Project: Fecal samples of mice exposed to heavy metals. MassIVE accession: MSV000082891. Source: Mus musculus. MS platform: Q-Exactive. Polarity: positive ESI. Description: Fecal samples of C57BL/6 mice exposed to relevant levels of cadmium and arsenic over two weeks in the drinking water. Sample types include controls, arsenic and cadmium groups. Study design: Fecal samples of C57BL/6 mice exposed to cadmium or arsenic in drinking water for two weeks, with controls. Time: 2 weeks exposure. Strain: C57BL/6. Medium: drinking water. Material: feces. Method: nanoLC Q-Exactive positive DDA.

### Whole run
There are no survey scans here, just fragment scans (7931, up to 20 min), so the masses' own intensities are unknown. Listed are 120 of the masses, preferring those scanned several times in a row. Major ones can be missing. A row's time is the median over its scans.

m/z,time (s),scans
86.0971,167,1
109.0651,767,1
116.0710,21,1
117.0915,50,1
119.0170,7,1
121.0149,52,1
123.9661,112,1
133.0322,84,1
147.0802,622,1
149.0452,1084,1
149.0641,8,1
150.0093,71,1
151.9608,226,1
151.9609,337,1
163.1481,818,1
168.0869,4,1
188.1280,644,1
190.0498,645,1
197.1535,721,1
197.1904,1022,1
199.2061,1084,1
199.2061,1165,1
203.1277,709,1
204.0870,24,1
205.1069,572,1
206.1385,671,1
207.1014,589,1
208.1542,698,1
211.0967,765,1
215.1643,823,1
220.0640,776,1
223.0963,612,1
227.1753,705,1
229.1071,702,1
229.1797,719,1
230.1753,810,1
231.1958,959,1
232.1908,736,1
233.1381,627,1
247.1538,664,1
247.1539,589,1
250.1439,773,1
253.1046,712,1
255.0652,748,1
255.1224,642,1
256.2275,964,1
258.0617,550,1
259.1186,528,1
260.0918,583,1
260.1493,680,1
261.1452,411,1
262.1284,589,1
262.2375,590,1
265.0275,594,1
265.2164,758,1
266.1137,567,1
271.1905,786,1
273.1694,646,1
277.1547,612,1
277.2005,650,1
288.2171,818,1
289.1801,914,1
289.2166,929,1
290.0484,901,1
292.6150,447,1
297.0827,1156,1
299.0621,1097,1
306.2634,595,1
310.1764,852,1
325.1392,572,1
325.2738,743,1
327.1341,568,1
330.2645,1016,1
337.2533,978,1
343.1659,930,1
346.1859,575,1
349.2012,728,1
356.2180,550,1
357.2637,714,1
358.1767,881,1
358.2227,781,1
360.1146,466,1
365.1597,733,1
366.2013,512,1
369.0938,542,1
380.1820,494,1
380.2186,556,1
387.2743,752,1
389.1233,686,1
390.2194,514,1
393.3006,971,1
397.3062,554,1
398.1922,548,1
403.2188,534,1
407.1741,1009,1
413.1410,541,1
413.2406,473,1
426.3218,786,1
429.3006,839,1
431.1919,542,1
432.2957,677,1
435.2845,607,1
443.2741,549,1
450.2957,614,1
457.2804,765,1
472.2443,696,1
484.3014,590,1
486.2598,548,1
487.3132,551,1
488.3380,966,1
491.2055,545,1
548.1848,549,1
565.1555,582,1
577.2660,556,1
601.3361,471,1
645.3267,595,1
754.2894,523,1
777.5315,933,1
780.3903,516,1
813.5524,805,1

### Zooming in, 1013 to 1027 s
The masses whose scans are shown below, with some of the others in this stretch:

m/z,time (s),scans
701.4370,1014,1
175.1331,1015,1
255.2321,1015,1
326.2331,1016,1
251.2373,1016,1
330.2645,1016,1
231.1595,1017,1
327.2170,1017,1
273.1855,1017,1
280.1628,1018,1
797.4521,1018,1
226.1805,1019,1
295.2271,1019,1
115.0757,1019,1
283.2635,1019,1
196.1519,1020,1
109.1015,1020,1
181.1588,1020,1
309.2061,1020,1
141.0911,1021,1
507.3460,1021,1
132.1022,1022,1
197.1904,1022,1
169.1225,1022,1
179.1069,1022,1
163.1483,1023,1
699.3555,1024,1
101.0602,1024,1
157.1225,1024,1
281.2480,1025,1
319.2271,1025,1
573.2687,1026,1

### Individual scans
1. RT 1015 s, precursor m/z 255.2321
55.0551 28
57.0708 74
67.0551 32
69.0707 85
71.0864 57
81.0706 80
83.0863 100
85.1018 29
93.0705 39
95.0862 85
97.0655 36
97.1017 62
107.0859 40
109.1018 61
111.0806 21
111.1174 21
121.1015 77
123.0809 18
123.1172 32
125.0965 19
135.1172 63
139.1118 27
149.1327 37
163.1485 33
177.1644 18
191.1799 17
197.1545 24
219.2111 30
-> The ion is C16H31O2+. Estimated probability 1.00.
Peak formulas, by exact mass:
m/z 55.0551 C4H7+
m/z 57.0708 C4H9+ (C12H22O2 lost)
m/z 67.0551 C5H7+ (C11H24O2 lost)
m/z 69.0707 C5H9+ (C11H22O2 lost)
m/z 71.0864 C5H11+ (C11H20O2 lost)
m/z 81.0706 C6H9+ (C10H22O2 lost)
m/z 83.0863 C6H11+ (C10H20O2 lost)
m/z 85.1018 C6H13+ (C10H18O2 lost)
m/z 93.0705 C7H9+
m/z 95.0862 C7H11+ (C9H20O2 lost)
m/z 97.0655 C6H9O+ (C10H22O lost)
m/z 97.1017 C7H13+ (C9H18O2 lost)
m/z 107.0859 C8H11+
m/z 109.1018 C8H13+ (C8H18O2 lost)
m/z 111.0806 C7H11O+ (C9H20O lost)
m/z 111.1174 C8H15+ (C8H16O2 lost)
m/z 121.1015 C9H13+
m/z 123.0809 C8H11O+
m/z 123.1172 C9H15+ (C7H16O2 lost)
m/z 125.0965 C8H13O+ (C8H18O lost)
m/z 135.1172 C10H15+
m/z 139.1118 C9H15O+ (C7H16O lost)
m/z 177.1644 C13H21+
m/z 191.1799 C14H23+
m/z 197.1545 C12H21O2+ (C4H10 lost)
m/z 219.2111 C16H27+ (2 H2O lost)

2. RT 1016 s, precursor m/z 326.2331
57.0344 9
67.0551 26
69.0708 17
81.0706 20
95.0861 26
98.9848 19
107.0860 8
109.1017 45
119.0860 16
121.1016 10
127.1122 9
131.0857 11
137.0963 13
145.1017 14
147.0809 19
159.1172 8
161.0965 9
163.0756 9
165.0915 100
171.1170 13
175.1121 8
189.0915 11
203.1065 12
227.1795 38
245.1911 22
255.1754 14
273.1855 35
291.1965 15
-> C18H32NO4+; most likely C18H28O4 as [M+NH4]+. No structure assigned. Estimated probability 0.93.
Peak formulas, by exact mass:
m/z 57.0344 C3H5O+
m/z 67.0551 C5H7+
m/z 69.0708 C5H9+
m/z 81.0706 C6H9+
m/z 95.0861 C7H11+
m/z 107.0860 C8H11+
m/z 109.1017 C8H13+
m/z 119.0860 C9H11+
m/z 121.1016 C9H13+
m/z 127.1122 C8H15O+ (C10H17NO3 lost)
m/z 131.0857 C10H11+
m/z 137.0963 C9H13O+ (C9H19NO3 lost)
m/z 145.1017 C11H13+
m/z 147.0809 C10H11O+
m/z 159.1172 C12H15+
m/z 161.0965 C11H13O+
m/z 163.0756 C10H11O2+
m/z 165.0915 C10H13O2+ (C8H19NO2 lost)
m/z 171.1170 C13H15+
m/z 175.1121 C12H15O+
m/z 227.1795 C17H23+
m/z 245.1911 C17H25O+
m/z 255.1754 C18H23O+
m/z 273.1855 C18H25O2+ (2 H2O + NH3 lost)
m/z 291.1965 C18H27O3+ (H2O + NH3 lost)

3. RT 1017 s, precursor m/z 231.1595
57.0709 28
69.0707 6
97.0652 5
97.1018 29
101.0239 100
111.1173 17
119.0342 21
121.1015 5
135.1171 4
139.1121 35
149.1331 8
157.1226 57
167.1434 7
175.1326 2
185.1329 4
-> C12H23O4+; most likely C12H22O4 as [M+H]+. No structure assigned. Estimated probability 1.00. Class: Fatty Acyls.
Ranked candidates for C12H22O4 [M+H]+:
0.34 Dibutyl succinate, CCCCOC(=O)CCC(=O)OCCCC
0.09 Diisobutyl succinate, CC(C)COC(=O)CCC(=O)OCC(C)C
0.03 bis(2-methylpropyl) 2-methylpropanedioate, CC(C)COC(=O)C(C)C(=O)OCC(C)C
0.54 other
Peak formulas, by exact mass:
m/z 57.0709 C4H9+ (C8H14O4 lost)
m/z 69.0707 C5H9+ (C7H14O4 lost)
m/z 97.0652 C6H9O+ (C6H14O3 lost)
m/z 97.1018 C7H13+ (C5H10O4 lost)
m/z 101.0239 C4H5O3+ (C8H18O lost)
m/z 111.1173 C8H15+ (C4H8O4 lost)
m/z 119.0342 C4H7O4+ (C8H16 lost)
m/z 121.1015 C9H13+
m/z 135.1171 C10H15+
m/z 139.1121 C9H15O+ (C3H8O3 lost)
m/z 149.1331 C11H17+
m/z 157.1226 C9H17O2+ (C3H6O2 lost)
m/z 167.1434 C11H19O+ (CH2O2 + H2O lost)

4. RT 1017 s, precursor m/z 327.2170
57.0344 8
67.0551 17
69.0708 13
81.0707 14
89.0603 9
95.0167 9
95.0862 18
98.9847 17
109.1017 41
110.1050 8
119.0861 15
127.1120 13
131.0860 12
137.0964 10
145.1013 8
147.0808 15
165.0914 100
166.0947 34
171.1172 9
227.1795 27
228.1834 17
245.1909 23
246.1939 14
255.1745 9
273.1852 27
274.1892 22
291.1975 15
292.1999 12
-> C18H31O5+; most likely C18H30O5 as [M+H]+. No structure assigned. Estimated probability 0.96.
Peak formulas, by exact mass:
m/z 57.0344 C3H5O+
m/z 67.0551 C5H7+
m/z 69.0708 C5H9+
m/z 81.0707 C6H9+
m/z 95.0862 C7H11+
m/z 109.1017 C8H13+
m/z 119.0861 C9H11+
m/z 127.1120 C8H15O+
m/z 131.0860 C10H11+
m/z 137.0964 C9H13O+ (C9H18O4 lost)
m/z 145.1013 C11H13+
m/z 147.0808 C10H11O+
m/z 165.0914 C10H13O2+ (C8H18O3 lost)
m/z 171.1172 C13H15+
m/z 227.1795 C17H23+
m/z 245.1909 C17H25O+
m/z 255.1745 C18H23O+
m/z 273.1852 C18H25O2+ (3 H2O lost)
m/z 291.1975 C18H27O3+ (2 H2O lost)

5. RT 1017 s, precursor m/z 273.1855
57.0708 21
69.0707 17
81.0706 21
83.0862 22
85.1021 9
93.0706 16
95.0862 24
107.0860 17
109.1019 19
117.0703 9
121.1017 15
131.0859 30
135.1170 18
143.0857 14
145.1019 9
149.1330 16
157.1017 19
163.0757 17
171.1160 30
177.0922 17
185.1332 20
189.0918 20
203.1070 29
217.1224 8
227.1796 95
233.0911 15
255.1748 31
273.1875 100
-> Elutes with scan 2, and the two masses fit one molecule, C18H28O4, as [M+NH4]+ there and [M+H-2H2O]+ here. The ion is then C18H25O2+.
Peak formulas, by exact mass:
m/z 57.0708 C4H9+
m/z 69.0707 C5H9+
m/z 81.0706 C6H9+ (C12H16O2 lost)
m/z 83.0862 C6H11+ (C12H14O2 lost)
m/z 85.1021 C6H13+ (C12H12O2 lost)
m/z 93.0706 C7H9+ (C11H16O2 lost)
m/z 95.0862 C7H11+ (C11H14O2 lost)
m/z 107.0860 C8H11+ (C10H14O2 lost)
m/z 109.1019 C8H13+ (C10H12O2 lost)
m/z 117.0703 C9H9+ (C9H16O2 lost)
m/z 121.1017 C9H13+ (C9H12O2 lost)
m/z 131.0859 C10H11+ (C8H14O2 lost)
m/z 135.1170 C10H15+ (C8H10O2 lost)
m/z 143.0857 C11H11+ (C7H14O2 lost)
m/z 145.1019 C11H13+ (C7H12O2 lost)
m/z 149.1330 C11H17+ (C7H8O2 lost)
m/z 157.1017 C12H13+ (C6H12O2 lost)
m/z 163.0757 C10H11O2+ (C8H14 lost)
m/z 177.0922 C11H13O2+ (C7H12 lost)
m/z 185.1332 C14H17+ (C4H8O2 lost)
m/z 189.0918 C12H13O2+ (C6H12 lost)
m/z 203.1070 C13H15O2+ (C5H10 lost)
m/z 217.1224 C14H17O2+ (C4H8 lost)
m/z 227.1796 C17H23+ (CH2O2 lost)
m/z 255.1748 C18H23O+ (H2O lost)
m/z 273.1875 precursor

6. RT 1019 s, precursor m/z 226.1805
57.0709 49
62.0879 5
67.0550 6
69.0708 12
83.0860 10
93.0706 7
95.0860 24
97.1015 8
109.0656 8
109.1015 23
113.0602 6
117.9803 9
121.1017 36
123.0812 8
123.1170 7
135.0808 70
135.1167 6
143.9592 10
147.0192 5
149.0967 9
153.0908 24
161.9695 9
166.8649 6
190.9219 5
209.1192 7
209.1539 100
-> C13H24NO2+; most likely C13H20O2 as [M+NH4]+. No structure assigned. Estimated probability 0.91.
Peak formulas, by exact mass:
m/z 57.0709 C4H9+ (C9H15NO2 lost)
m/z 67.0550 C5H7+ (C8H17NO2 lost)
m/z 69.0708 C5H9+ (C8H15NO2 lost)
m/z 83.0860 C6H11+ (C7H13NO2 lost)
m/z 93.0706 C7H9+ (C6H15NO2 lost)
m/z 95.0860 C7H11+ (C6H13NO2 lost)
m/z 97.1015 C7H13+ (C6H11NO2 lost)
m/z 109.0656 C7H9O+ (C6H15NO lost)
m/z 109.1015 C8H13+ (C5H11NO2 lost)
m/z 113.0602 C6H9O2+ (C7H15N lost)
m/z 121.1017 C9H13+ (C4H11NO2 lost)
m/z 123.0812 C8H11O+ (C5H13NO lost)
m/z 123.1170 C9H15+ (C4H9NO2 lost)
m/z 135.1167 C10H15+ (C3H9NO2 lost)
m/z 149.0967 C10H13O+
m/z 153.0908 C9H13O2+ (C4H11N lost)
m/z 209.1539 C13H21O2+ (NH3 lost)

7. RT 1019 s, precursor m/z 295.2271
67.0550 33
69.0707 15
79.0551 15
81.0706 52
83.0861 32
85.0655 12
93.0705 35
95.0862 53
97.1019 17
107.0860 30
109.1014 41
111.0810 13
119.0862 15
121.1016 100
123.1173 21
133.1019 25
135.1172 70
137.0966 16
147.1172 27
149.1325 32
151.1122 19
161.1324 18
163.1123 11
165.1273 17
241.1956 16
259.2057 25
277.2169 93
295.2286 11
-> The ion is C18H31O3+. Estimated probability 1.00.
Peak formulas, by exact mass:
m/z 67.0550 C5H7+
m/z 69.0707 C5H9+
m/z 79.0551 C6H7+
m/z 81.0706 C6H9+
m/z 83.0861 C6H11+
m/z 85.0655 C5H9O+
m/z 93.0705 C7H9+
m/z 95.0862 C7H11+
m/z 97.1019 C7H13+ (C11H18O3 lost)
m/z 107.0860 C8H11+ (C10H20O3 lost)
m/z 109.1014 C8H13+ (C10H18O3 lost)
m/z 111.0810 C7H11O+ (C11H20O2 lost)
m/z 119.0862 C9H11+ (C9H20O3 lost)
m/z 121.1016 C9H13+ (C9H18O3 lost)
m/z 123.1173 C9H15+ (C9H16O3 lost)
m/z 133.1019 C10H13+ (C8H18O3 lost)
m/z 135.1172 C10H15+ (C8H16O3 lost)
m/z 137.0966 C9H13O+ (C9H18O2 lost)
m/z 147.1172 C11H15+ (C7H16O3 lost)
m/z 149.1325 C11H17+ (C7H14O3 lost)
m/z 151.1122 C10H15O+ (C8H16O2 lost)
m/z 161.1324 C12H17+ (C6H14O3 lost)
m/z 163.1123 C11H15O+ (C7H16O2 lost)
m/z 165.1273 C11H17O+ (C7H14O2 lost)
m/z 241.1956 C18H25+ (3 H2O lost)
m/z 259.2057 C18H27O+ (2 H2O lost)
m/z 277.2169 C18H29O2+ (H2O lost)
m/z 295.2286 precursor

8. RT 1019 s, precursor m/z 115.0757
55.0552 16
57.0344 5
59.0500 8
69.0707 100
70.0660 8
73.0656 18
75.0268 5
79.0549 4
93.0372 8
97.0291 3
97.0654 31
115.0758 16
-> C6H11O2+; most likely C6H10O2 as [M+H]+. No structure assigned. Estimated probability 0.99.
Peak formulas, by exact mass:
m/z 55.0552 C4H7+ (C2H4O2 lost)
m/z 57.0344 C3H5O+ (C3H6O lost)
m/z 59.0500 C3H7O+ (C3H4O lost)
m/z 69.0707 C5H9+ (CH2O2 lost)
m/z 73.0656 C4H9O+ (C2H2O lost)
m/z 97.0654 C6H9O+ (H2O lost)
m/z 115.0758 precursor

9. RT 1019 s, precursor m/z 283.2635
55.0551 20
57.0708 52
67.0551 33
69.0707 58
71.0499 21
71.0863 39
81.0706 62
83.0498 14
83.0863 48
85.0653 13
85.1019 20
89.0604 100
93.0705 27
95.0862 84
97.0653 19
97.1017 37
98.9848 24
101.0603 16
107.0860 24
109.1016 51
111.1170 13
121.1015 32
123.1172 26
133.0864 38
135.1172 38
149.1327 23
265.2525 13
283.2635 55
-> C18H35O2+; most likely C18H34O2 as [M+H]+. No structure assigned. Estimated probability 0.82.
Peak formulas, by exact mass:
m/z 55.0551 C4H7+
m/z 57.0708 C4H9+
m/z 67.0551 C5H7+
m/z 69.0707 C5H9+
m/z 71.0499 C4H7O+
m/z 71.0863 C5H11+
m/z 81.0706 C6H9+
m/z 83.0498 C5H7O+
m/z 83.0863 C6H11+
m/z 85.0653 C5H9O+ (C13H26O lost)
m/z 85.1019 C6H13+ (C12H22O2 lost)
m/z 93.0705 C7H9+
m/z 95.0862 C7H11+ (C11H24O2 lost)
m/z 97.0653 C6H9O+ (C12H26O lost)
m/z 97.1017 C7H13+ (C11H22O2 lost)
m/z 101.0603 C5H9O2+ (C13H26 lost)
m/z 107.0860 C8H11+
m/z 109.1016 C8H13+ (C10H22O2 lost)
m/z 111.1170 C8H15+ (C10H20O2 lost)
m/z 121.1015 C9H13+
m/z 123.1172 C9H15+ (C9H20O2 lost)
m/z 135.1172 C10H15+
m/z 149.1327 C11H17+
m/z 265.2525 C18H33O+ (H2O lost)
m/z 283.2635 precursor

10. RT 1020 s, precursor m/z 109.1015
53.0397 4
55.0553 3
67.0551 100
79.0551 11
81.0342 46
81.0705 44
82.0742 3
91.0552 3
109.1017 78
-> The ion is C8H13+. Estimated probability 1.00.
Peak formulas, by exact mass:
m/z 67.0551 C5H7+ (C3H6 lost)
m/z 79.0551 C6H7+ (C2H6 lost)
m/z 81.0705 C6H9+ (C2H4 lost)
m/z 109.1017 precursor

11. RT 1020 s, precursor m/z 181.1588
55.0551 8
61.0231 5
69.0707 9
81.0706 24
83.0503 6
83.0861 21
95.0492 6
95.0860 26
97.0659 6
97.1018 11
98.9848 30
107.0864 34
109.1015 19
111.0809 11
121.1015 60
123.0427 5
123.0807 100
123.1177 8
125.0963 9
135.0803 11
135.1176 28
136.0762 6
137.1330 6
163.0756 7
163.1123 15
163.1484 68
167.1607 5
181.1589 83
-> The ion is C12H21O+. Estimated probability 1.00.
Peak formulas, by exact mass:
m/z 55.0551 C4H7+ (C8H14O lost)
m/z 69.0707 C5H9+ (C7H12O lost)
m/z 81.0706 C6H9+ (C6H12O lost)
m/z 83.0503 C5H7O+ (C7H14 lost)
m/z 83.0861 C6H11+ (C6H10O lost)
m/z 95.0492 C6H7O+ (C6H14 lost)
m/z 95.0860 C7H11+ (C5H10O lost)
m/z 97.0659 C6H9O+ (C6H12 lost)
m/z 97.1018 C7H13+ (C5H8O lost)
m/z 107.0864 C8H11+ (C4H10O lost)
m/z 109.1015 C8H13+ (C4H8O lost)
m/z 111.0809 C7H11O+ (C5H10 lost)
m/z 121.1015 C9H13+ (C3H8O lost)
m/z 123.0807 C8H11O+ (C4H10 lost)
m/z 123.1177 C9H15+ (C3H6O lost)
m/z 125.0963 C8H13O+ (C4H8 lost)
m/z 135.1176 C10H15+ (C2H6O lost)
m/z 137.1330 C10H17+ (C2H4O lost)
m/z 163.1484 C12H19+ (H2O lost)
m/z 181.1589 precursor

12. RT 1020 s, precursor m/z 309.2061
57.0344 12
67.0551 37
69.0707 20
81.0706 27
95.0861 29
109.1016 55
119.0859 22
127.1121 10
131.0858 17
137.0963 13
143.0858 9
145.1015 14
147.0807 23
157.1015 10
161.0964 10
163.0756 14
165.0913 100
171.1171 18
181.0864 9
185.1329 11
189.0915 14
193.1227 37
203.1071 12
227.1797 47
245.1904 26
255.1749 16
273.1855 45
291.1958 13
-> The ion is C18H29O4+. Estimated probability 0.99.
Peak formulas, by exact mass:
m/z 57.0344 C3H5O+
m/z 67.0551 C5H7+
m/z 69.0707 C5H9+
m/z 81.0706 C6H9+
m/z 95.0861 C7H11+
m/z 109.1016 C8H13+
m/z 119.0859 C9H11+ (C9H18O4 lost)
m/z 127.1121 C8H15O+ (C10H14O3 lost)
m/z 131.0858 C10H11+ (C8H18O4 lost)
m/z 137.0963 C9H13O+ (C9H16O3 lost)
m/z 143.0858 C11H11+
m/z 145.1015 C11H13+ (C7H16O4 lost)
m/z 147.0807 C10H11O+ (C8H18O3 lost)
m/z 157.1015 C12H13+
m/z 161.0964 C11H13O+ (C7H16O3 lost)
m/z 163.0756 C10H11O2+ (C8H18O2 lost)
m/z 165.0913 C10H13O2+ (C8H16O2 lost)
m/z 181.0864 C10H13O3+ (C8H16O lost)
m/z 193.1227 C12H17O2+ (C6H12O2 lost)
m/z 227.1797 C17H23+
m/z 245.1904 C17H25O+ (CH2O2 + H2O lost)
m/z 255.1749 C18H23O+ (3 H2O lost)
m/z 273.1855 C18H25O2+ (2 H2O lost)
m/z 291.1958 C18H27O3+ (H2O lost)

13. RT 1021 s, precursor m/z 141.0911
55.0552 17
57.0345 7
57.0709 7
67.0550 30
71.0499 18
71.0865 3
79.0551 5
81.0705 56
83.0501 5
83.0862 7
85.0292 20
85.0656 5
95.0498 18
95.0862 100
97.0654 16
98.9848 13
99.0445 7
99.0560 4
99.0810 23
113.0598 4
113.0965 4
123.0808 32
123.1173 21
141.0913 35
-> The ion is C8H13O2+. Estimated probability 1.00.
Ranked candidates for C8H14O3 [M+H-H2O]+:
0.10 4-keto-n-caprylic acid, CCCCC(=O)CCC(=O)O
0.90 other
Peak formulas, by exact mass:
m/z 55.0552 C4H7+ (C4H6O2 lost)
m/z 57.0345 C3H5O+ (C5H8O lost)
m/z 57.0709 C4H9+ (C4H4O2 lost)
m/z 67.0550 C5H7+ (C3H6O2 lost)
m/z 71.0499 C4H7O+ (C4H6O lost)
m/z 79.0551 C6H7+ (C2H6O2 lost)
m/z 81.0705 C6H9+ (C2H4O2 lost)
m/z 83.0501 C5H7O+ (C3H6O lost)
m/z 83.0862 C6H11+ (C2H2O2 lost)
m/z 85.0292 C4H5O2+ (C4H8 lost)
m/z 85.0656 C5H9O+ (C3H4O lost)
m/z 95.0498 C6H7O+ (C2H6O lost)
m/z 95.0862 C7H11+ (CH2O2 lost)
m/z 97.0654 C6H9O+ (C2H4O lost)
m/z 99.0445 C5H7O2+ (C3H6 lost)
m/z 99.0810 C6H11O+ (C2H2O lost)
m/z 113.0598 C6H9O2+ (C2H4 lost)
m/z 123.0808 C8H11O+ (H2O lost)
m/z 141.0913 precursor

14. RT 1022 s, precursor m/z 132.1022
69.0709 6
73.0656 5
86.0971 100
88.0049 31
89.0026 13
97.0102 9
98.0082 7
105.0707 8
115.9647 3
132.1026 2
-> C6H14NO2+; most likely C6H13NO2 as [M+H]+. No structure assigned. Estimated probability 1.00. Class: Carboxylic acids and derivatives.
Ranked candidates for C6H13NO2 [M+H]+:
0.13 Leucine, CC(C)CC(N)C(=O)O
0.06 Isoleucine, CCC(C)C(N)C(=O)O
0.04 Norleucine, CCCCC(N)C(=O)O
0.77 other
Peak formulas, by exact mass:
m/z 69.0709 C5H9+ (CH5NO2 lost)
m/z 73.0656 C4H9O+ (C2H5NO lost)
m/z 86.0971 C5H12N+ (CH2O2 lost)
m/z 132.1026 precursor

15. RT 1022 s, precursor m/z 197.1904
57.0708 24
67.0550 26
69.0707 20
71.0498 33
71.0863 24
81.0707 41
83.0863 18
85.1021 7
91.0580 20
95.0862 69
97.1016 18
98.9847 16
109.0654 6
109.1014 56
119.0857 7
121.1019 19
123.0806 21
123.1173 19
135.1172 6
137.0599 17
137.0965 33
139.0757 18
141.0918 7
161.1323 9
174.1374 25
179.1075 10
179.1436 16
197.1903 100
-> C13H25O+; most likely C13H24O as [M+H]+. No structure assigned. Estimated probability 0.91.
Peak formulas, by exact mass:
m/z 57.0708 C4H9+ (C9H16O lost)
m/z 67.0550 C5H7+ (C8H18O lost)
m/z 69.0707 C5H9+ (C8H16O lost)
m/z 71.0498 C4H7O+ (C9H18 lost)
m/z 71.0863 C5H11+ (C8H14O lost)
m/z 81.0707 C6H9+ (C7H16O lost)
m/z 83.0863 C6H11+ (C7H14O lost)
m/z 85.1021 C6H13+ (C7H12O lost)
m/z 95.0862 C7H11+ (C6H14O lost)
m/z 97.1016 C7H13+ (C6H12O lost)
m/z 109.1014 C8H13+ (C5H12O lost)
m/z 123.1173 C9H15+ (C4H10O lost)
m/z 135.1172 C10H15+
m/z 197.1903 precursor

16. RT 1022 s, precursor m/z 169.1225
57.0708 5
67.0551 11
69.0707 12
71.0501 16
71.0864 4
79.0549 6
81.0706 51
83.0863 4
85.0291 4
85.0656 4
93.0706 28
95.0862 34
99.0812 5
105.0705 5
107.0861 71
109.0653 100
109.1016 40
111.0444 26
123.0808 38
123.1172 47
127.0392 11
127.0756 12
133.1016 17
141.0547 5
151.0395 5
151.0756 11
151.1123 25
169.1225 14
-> The ion is C10H17O2+. Estimated probability 1.00.
Peak formulas, by exact mass:
m/z 57.0708 C4H9+ (C6H8O2 lost)
m/z 67.0551 C5H7+ (C5H10O2 lost)
m/z 69.0707 C5H9+ (C5H8O2 lost)
m/z 71.0501 C4H7O+ (C6H10O lost)
m/z 71.0864 C5H11+ (C5H6O2 lost)
m/z 79.0549 C6H7+ (C4H10O2 lost)
m/z 81.0706 C6H9+ (C4H8O2 lost)
m/z 83.0863 C6H11+ (C4H6O2 lost)
m/z 93.0706 C7H9+ (C3H8O2 lost)
m/z 95.0862 C7H11+ (C3H6O2 lost)
m/z 99.0812 C6H11O+ (C4H6O lost)
m/z 105.0705 C8H9+
m/z 107.0861 C8H11+ (C2H6O2 lost)
m/z 109.0653 C7H9O+ (C3H8O lost)
m/z 109.1016 C8H13+ (C2H4O2 lost)
m/z 111.0444 C6H7O2+ (C4H10 lost)
m/z 123.0808 C8H11O+ (C2H6O lost)
m/z 123.1172 C9H15+ (CH2O2 lost)
m/z 127.0756 C7H11O2+ (C3H6 lost)
m/z 133.1016 C10H13+ (2 H2O lost)
m/z 151.1123 C10H15O+ (H2O lost)
m/z 169.1225 precursor

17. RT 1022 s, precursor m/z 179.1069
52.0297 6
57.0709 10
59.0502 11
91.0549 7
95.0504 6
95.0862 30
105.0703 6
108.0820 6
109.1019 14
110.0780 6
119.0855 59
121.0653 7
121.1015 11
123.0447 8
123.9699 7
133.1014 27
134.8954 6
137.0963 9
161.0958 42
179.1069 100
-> The ion is C11H15O2+. Estimated probability 1.00.
Peak formulas, by exact mass:
m/z 57.0709 C4H9+ (C7H6O2 lost)
m/z 59.0502 C3H7O+ (C8H8O lost)
m/z 91.0549 C7H7+ (C4H8O2 lost)
m/z 95.0504 C6H7O+ (C5H8O lost)
m/z 95.0862 C7H11+ (C4H4O2 lost)
m/z 105.0703 C8H9+ (C3H6O2 lost)
m/z 109.1019 C8H13+ (C3H2O2 lost)
m/z 119.0855 C9H11+ (C2H4O2 lost)
m/z 121.0653 C8H9O+ (C3H6O lost)
m/z 121.1015 C9H13+ (C2H2O2 lost)
m/z 123.0447 C7H7O2+ (C4H8 lost)
m/z 133.1014 C10H13+ (CH2O2 lost)
m/z 137.0963 C9H13O+ (C2H2O lost)
m/z 161.0958 C11H13O+ (H2O lost)
m/z 179.1069 precursor

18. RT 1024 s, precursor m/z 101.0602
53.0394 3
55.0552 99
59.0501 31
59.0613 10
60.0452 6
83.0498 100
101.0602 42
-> The ion is C5H9O2+. Estimated probability 1.00.
Peak formulas, by exact mass:
m/z 55.0552 C4H7+ (CH2O2 lost)
m/z 59.0501 C3H7O+ (C2H2O lost)
m/z 83.0498 C5H7O+ (H2O lost)
m/z 101.0602 precursor

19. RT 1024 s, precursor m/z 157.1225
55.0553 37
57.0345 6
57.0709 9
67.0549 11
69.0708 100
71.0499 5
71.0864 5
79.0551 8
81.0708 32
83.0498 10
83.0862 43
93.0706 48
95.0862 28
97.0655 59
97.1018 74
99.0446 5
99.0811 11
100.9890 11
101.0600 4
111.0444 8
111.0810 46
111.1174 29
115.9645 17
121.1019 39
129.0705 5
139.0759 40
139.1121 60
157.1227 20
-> C9H17O2+; most likely C9H16O2 as [M+H]+. No structure assigned. Estimated probability 0.97.
Peak formulas, by exact mass:
m/z 55.0553 C4H7+ (C5H10O2 lost)
m/z 57.0345 C3H5O+ (C6H12O lost)
m/z 57.0709 C4H9+ (C5H8O2 lost)
m/z 67.0549 C5H7+ (C4H10O2 lost)
m/z 69.0708 C5H9+ (C4H8O2 lost)
m/z 71.0499 C4H7O+ (C5H10O lost)
m/z 71.0864 C5H11+ (C4H6O2 lost)
m/z 79.0551 C6H7+
m/z 81.0708 C6H9+ (C3H8O2 lost)
m/z 83.0498 C5H7O+ (C4H10O lost)
m/z 83.0862 C6H11+ (C3H6O2 lost)
m/z 93.0706 C7H9+
m/z 95.0862 C7H11+ (C2H6O2 lost)
m/z 97.0655 C6H9O+ (C3H8O lost)
m/z 97.1018 C7H13+ (C2H4O2 lost)
m/z 99.0446 C5H7O2+ (C4H10 lost)
m/z 99.0811 C6H11O+ (C3H6O lost)
m/z 101.0600 C5H9O2+ (C4H8 lost)
m/z 111.0810 C7H11O+ (C2H6O lost)
m/z 111.1174 C8H15+ (CH2O2 lost)
m/z 121.1019 C9H13+ (2 H2O lost)
m/z 139.1121 C9H15O+ (H2O lost)
m/z 157.1227 precursor

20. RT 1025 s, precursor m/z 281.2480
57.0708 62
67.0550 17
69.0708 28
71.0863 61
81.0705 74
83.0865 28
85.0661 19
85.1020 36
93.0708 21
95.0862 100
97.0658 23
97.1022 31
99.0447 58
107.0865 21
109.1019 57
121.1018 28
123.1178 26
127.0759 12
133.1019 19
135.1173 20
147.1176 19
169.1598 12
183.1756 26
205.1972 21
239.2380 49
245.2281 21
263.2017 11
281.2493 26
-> The ion is C18H33O2+. Estimated probability 1.00.
Peak formulas, by exact mass:
m/z 57.0708 C4H9+
m/z 67.0550 C5H7+
m/z 69.0708 C5H9+
m/z 71.0863 C5H11+
m/z 81.0705 C6H9+
m/z 83.0865 C6H11+ (C12H22O2 lost)
m/z 85.0661 C5H9O+ (C13H24O lost)
m/z 85.1020 C6H13+ (C12H20O2 lost)
m/z 93.0708 C7H9+ (C11H24O2 lost)
m/z 95.0862 C7H11+ (C11H22O2 lost)
m/z 97.0658 C6H9O+ (C12H24O lost)
m/z 97.1022 C7H13+ (C11H20O2 lost)
m/z 99.0447 C5H7O2+ (C13H26 lost)
m/z 107.0865 C8H11+ (C10H22O2 lost)
m/z 109.1019 C8H13+ (C10H20O2 lost)
m/z 121.1018 C9H13+ (C9H20O2 lost)
m/z 123.1178 C9H15+ (C9H18O2 lost)
m/z 127.0759 C7H11O2+ (C11H22 lost)
m/z 133.1019 C10H13+
m/z 135.1173 C10H15+ (C8H18O2 lost)
m/z 147.1176 C11H15+
m/z 169.1598 C11H21O+ (C7H12O lost)
m/z 183.1756 C12H23O+ (C6H10O lost)
m/z 239.2380 C16H31O+ (C2H2O lost)
m/z 245.2281 C18H29+ (2 H2O lost)
m/z 281.2493 precursor

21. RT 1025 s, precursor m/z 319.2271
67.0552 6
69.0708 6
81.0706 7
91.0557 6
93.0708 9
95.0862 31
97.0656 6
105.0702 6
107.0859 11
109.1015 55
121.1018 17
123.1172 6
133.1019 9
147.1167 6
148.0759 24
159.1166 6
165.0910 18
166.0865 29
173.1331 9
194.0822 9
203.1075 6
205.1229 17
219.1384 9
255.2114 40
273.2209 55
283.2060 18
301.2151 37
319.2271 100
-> The ion is C20H31O3+. Estimated probability 1.00.
Peak formulas, by exact mass:
m/z 67.0552 C5H7+
m/z 69.0708 C5H9+
m/z 81.0706 C6H9+
m/z 93.0708 C7H9+
m/z 95.0862 C7H11+
m/z 97.0656 C6H9O+
m/z 105.0702 C8H9+
m/z 107.0859 C8H11+
m/z 109.1015 C8H13+
m/z 121.1018 C9H13+ (C11H18O3 lost)
m/z 123.1172 C9H15+ (C11H16O3 lost)
m/z 133.1019 C10H13+ (C10H18O3 lost)
m/z 147.1167 C11H15+ (C9H16O3 lost)
m/z 159.1166 C12H15+ (C8H16O3 lost)
m/z 165.0910 C10H13O2+ (C10H18O lost)
m/z 173.1331 C13H17+ (C7H14O3 lost)
m/z 203.1075 C13H15O2+ (C7H16O lost)
m/z 205.1229 C13H17O2+ (C7H14O lost)
m/z 219.1384 C14H19O2+ (C6H12O lost)
m/z 255.2114 C19H27+ (CH2O2 + H2O lost)
m/z 273.2209 C19H29O+ (CH2O2 lost)
m/z 283.2060 C20H27O+ (2 H2O lost)
m/z 319.2271 precursor

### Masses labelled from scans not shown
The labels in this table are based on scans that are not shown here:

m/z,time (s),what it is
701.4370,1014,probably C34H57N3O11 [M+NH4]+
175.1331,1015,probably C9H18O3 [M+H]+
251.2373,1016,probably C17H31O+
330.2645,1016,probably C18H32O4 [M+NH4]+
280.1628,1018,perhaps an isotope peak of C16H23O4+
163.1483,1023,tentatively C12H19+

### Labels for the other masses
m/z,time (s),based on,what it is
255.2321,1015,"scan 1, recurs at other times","C16H31O2+ (perhaps background, or a peak's tail)"
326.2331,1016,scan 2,probably C18H28O4 [M+NH4]+
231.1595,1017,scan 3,probably C12H22O4 [M+H]+
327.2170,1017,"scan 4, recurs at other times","probably C18H30O5 [M+H]+ (perhaps background, or a peak's tail)"
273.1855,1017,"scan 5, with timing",probably [M+H-2H2O]+ of the molecule that gives 326.2331 (C18H28O4)
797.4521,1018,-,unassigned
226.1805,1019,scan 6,probably C13H20O2 [M+NH4]+
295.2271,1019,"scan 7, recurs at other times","C18H31O3+ (perhaps background, or a peak's tail)"
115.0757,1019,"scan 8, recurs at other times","probably C6H10O2 [M+H]+ (perhaps background, or a peak's tail)"
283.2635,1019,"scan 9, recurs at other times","probably C18H34O2 [M+H]+ (perhaps background, or a peak's tail)"
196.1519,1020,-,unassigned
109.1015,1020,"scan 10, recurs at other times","C8H13+ (perhaps background, or a peak's tail)"
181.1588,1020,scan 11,C12H21O+
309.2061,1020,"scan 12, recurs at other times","C18H29O4+ (perhaps background, or a peak's tail)"
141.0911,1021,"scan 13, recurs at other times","C8H13O2+ (perhaps background, or a peak's tail)"
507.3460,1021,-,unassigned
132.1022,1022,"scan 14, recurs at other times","probably C6H13NO2 [M+H]+ (perhaps background, or a peak's tail)"
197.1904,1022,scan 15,probably C13H24O [M+H]+
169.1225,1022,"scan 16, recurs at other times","C10H17O2+ (perhaps background, or a peak's tail)"
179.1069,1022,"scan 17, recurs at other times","C11H15O2+ (perhaps background, or a peak's tail)"
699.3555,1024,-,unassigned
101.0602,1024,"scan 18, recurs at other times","C5H9O2+ (perhaps background, or a peak's tail)"
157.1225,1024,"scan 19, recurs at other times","probably C9H16O2 [M+H]+ (perhaps background, or a peak's tail)"
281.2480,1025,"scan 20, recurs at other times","C18H33O2+ (perhaps background, or a peak's tail)"
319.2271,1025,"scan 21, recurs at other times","C20H31O3+ (perhaps background, or a peak's tail)"
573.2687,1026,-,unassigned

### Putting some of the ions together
- At 1016 s, 2 masses probably come from one molecule, C18H28O4: 326.2331 [M+NH4]+ and 273.1855 [M+H-2H2O]+.